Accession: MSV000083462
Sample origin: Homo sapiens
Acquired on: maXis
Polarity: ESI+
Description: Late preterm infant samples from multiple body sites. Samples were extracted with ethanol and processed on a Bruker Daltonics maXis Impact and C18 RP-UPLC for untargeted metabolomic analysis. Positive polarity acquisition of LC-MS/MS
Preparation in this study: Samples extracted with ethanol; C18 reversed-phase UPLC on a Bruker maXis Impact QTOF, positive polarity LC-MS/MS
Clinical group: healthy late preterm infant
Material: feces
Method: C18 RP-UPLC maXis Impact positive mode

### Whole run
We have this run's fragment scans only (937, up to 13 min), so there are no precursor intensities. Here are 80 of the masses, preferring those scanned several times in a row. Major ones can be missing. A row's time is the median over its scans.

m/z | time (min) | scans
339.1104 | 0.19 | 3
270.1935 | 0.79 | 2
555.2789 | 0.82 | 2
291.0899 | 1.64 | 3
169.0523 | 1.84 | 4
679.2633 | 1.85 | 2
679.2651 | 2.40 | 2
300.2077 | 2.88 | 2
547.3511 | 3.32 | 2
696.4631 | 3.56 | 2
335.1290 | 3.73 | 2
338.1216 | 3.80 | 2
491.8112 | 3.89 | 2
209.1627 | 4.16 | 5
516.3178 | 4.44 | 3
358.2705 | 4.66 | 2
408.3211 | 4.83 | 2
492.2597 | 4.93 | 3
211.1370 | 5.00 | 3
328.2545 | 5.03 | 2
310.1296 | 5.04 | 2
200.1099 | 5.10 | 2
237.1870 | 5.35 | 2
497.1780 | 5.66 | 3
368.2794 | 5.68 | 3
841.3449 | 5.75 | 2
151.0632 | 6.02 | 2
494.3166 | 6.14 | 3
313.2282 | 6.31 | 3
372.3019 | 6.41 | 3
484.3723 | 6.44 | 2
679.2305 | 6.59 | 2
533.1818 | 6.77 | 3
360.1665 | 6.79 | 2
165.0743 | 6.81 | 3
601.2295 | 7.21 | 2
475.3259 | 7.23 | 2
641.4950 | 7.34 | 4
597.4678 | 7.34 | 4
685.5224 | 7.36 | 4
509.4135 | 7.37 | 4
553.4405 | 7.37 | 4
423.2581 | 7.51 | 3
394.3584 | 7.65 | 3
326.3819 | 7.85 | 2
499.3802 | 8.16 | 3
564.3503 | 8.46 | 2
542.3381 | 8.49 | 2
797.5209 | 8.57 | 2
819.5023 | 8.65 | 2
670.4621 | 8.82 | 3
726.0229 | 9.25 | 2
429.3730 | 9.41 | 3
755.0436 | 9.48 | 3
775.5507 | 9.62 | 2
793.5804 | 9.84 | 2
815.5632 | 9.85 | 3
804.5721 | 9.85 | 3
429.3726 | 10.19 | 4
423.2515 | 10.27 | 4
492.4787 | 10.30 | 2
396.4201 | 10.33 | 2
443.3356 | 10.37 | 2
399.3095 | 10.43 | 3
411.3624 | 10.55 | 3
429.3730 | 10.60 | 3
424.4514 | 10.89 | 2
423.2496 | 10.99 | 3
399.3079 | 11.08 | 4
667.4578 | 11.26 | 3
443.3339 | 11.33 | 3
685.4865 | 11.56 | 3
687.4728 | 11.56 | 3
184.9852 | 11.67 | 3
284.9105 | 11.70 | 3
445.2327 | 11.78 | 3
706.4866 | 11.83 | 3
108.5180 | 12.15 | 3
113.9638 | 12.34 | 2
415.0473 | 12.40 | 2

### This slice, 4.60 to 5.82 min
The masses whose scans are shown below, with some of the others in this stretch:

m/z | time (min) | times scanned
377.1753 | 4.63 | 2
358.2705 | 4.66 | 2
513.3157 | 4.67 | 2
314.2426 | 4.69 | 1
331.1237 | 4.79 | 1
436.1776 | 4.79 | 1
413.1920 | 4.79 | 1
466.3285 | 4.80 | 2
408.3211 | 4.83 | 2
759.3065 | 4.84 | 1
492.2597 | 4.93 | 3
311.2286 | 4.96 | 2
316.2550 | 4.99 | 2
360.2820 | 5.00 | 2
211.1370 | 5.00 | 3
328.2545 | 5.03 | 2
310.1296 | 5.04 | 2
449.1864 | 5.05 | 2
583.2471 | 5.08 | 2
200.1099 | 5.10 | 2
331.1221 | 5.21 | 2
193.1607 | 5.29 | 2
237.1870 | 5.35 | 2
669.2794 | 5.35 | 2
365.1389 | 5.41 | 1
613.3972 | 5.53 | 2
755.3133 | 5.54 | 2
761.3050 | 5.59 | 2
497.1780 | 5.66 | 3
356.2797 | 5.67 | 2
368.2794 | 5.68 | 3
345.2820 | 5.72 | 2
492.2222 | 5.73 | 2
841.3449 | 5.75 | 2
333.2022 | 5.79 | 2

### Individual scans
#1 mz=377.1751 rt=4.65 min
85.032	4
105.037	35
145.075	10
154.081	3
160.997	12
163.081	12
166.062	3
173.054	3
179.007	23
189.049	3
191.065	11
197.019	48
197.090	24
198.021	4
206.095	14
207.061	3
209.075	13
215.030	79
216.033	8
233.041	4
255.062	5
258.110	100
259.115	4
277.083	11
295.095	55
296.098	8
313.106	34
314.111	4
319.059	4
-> Tentative formulas, best first: C16H29N2O6S+ 0.13.

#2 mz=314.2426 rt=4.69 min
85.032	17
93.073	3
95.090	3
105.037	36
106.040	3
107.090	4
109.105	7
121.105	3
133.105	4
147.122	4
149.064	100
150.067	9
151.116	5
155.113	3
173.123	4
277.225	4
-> Ion formula C18H33O4+; adduct and structure open. What was isolated is the M+1 isotope of that ion.

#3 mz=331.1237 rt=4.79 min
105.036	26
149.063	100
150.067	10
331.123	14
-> Tentative formulas, best first: C16H19N4O2S+ 0.26.

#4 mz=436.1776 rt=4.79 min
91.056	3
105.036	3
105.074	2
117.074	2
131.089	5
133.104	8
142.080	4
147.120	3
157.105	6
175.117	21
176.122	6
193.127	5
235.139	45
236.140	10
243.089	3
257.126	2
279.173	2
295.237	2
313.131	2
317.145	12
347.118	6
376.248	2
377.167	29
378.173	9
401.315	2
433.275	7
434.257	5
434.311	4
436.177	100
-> Tentative formulas, best first: C22H30NO6S+ 0.09.

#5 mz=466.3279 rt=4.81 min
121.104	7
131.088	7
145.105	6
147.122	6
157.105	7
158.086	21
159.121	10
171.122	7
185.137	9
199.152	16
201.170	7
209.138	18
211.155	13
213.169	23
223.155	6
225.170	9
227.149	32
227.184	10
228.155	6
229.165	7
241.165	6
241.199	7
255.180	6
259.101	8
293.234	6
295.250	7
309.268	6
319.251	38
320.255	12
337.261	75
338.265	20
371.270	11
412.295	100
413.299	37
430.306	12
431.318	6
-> Mass differences fit 2 H2O to 430.306, 3 H2O to 412.295. Ion formula probably C23H49NO6P+. The call may need more than this one scan.

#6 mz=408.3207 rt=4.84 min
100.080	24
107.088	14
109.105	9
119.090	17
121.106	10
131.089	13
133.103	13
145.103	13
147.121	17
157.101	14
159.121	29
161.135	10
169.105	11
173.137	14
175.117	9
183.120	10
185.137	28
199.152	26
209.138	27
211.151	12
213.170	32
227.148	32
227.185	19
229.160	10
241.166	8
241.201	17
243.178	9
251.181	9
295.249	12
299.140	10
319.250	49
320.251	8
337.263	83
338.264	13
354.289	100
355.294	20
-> Mass differences fit 3 H2O to 354.289.

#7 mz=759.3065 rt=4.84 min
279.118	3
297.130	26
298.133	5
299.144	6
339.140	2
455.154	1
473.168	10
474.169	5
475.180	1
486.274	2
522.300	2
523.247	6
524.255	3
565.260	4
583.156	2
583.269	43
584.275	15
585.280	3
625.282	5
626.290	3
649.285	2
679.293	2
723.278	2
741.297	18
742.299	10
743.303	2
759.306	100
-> Mass differences fit H2O to 741.297, C6H8O6 to 583.269. Tentative formulas, best first: C42H47O13+ 0.33; C33H52NaO18+ 0.10; C30H51N2O20+ 0.10.

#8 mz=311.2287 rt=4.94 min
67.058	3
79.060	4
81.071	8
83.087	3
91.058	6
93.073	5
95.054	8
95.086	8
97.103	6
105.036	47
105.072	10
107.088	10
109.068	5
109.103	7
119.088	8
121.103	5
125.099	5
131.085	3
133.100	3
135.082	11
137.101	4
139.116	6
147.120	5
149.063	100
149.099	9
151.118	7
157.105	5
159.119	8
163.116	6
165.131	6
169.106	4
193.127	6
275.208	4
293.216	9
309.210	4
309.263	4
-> Fragments with one fitting formula: 109.103 C8H13+, 97.103 C7H13+, 81.071 C6H9+.

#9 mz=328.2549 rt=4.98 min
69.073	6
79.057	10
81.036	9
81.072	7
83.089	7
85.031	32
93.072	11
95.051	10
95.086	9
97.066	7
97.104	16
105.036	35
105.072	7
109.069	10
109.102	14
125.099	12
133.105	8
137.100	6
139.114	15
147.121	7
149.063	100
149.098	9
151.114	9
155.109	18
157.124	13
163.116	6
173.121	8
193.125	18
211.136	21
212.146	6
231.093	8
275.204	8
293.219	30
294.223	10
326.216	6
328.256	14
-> Mass differences fit H2O + NH3 to 293.219. Fragments with one fitting formula: 109.102 C8H13+, 93.072 C7H9+.

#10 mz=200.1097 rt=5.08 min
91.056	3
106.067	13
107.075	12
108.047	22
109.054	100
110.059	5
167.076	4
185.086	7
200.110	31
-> Ion formula probably C13H14NO+. This scan alone may not settle the call. Much of the strong signal is not assigned to this ion.

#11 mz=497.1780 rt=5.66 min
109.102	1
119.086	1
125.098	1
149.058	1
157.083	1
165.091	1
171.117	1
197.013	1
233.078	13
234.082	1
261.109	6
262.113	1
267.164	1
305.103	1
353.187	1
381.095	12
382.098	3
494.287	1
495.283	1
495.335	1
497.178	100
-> Ion C25H30NaO9+, likely [M+Na]+ of C25H30O9; structure open.

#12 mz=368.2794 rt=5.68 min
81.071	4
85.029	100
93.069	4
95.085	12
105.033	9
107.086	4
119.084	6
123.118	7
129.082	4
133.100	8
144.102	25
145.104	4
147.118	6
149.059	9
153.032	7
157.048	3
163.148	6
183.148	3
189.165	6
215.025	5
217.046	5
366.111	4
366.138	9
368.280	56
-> Ion formula C21H38NO4+; adduct and structure open. This scan alone may not settle the call.

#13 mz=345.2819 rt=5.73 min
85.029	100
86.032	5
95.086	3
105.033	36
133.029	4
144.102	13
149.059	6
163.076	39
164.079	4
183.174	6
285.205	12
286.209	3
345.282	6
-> Ion formula probably C19H38NO4+. What was isolated is the M+1 isotope of that ion.

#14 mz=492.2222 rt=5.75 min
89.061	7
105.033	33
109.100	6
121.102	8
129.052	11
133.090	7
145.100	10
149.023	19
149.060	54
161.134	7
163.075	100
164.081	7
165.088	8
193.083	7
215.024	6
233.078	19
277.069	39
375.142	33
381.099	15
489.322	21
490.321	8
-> Comes out with scan 11, and together they fit one molecule, C25H30O9, as [M+Na]+ there and [M+NH4]+ here. So this ion is probably C25H34NO9+.

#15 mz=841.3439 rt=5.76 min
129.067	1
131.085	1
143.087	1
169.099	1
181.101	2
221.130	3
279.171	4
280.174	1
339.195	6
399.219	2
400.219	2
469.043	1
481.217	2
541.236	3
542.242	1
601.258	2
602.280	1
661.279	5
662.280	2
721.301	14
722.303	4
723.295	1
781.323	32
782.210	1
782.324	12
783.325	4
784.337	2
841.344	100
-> Mass differences fit C2H4O2 to 781.323, C6H12O6 to 661.279.

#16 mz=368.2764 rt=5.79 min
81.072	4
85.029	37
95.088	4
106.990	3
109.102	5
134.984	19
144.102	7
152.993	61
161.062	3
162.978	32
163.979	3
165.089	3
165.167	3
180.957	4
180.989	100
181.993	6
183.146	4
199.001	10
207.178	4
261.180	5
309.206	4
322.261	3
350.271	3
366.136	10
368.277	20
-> Ion formula probably C21H38NO4+. Much of the strong signal is not assigned to this ion.

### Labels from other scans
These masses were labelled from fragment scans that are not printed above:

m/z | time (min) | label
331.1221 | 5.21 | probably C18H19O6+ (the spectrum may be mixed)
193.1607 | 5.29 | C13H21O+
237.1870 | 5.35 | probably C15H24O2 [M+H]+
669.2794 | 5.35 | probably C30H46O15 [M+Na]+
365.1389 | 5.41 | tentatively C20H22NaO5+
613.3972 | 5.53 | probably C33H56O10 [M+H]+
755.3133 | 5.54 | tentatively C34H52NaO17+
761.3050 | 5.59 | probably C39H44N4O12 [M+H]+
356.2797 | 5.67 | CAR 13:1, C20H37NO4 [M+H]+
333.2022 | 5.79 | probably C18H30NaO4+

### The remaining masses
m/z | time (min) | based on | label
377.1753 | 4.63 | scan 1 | unknown
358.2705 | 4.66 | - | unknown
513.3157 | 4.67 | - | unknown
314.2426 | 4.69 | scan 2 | perhaps an isotope peak of C18H33O4+
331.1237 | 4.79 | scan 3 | unknown
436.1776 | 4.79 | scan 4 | unknown
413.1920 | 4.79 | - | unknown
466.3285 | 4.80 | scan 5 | tentatively C23H49NO6P+
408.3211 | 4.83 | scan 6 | unknown
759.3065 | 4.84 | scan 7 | unknown
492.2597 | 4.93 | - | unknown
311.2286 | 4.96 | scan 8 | unknown
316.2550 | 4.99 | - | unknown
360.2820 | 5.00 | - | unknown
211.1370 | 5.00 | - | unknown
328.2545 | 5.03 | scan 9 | unknown
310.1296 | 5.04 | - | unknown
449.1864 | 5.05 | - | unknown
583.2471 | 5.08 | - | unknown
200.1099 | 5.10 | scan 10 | tentatively C13H14NO+ (the spectrum may be mixed)
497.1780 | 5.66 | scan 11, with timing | probably [M+Na]+ of the molecule that gives 492.2222 (C25H30O9)
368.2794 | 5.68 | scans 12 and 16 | probably C21H38NO4+
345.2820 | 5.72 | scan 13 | perhaps an isotope peak of C19H38NO4+
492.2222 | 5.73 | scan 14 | probably C25H30O9 [M+NH4]+
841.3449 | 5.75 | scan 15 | unknown

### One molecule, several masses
- At 5.73 min, 2 masses probably come from one molecule, C25H30O9: 492.2222 [M+NH4]+ and 497.1780 [M+Na]+.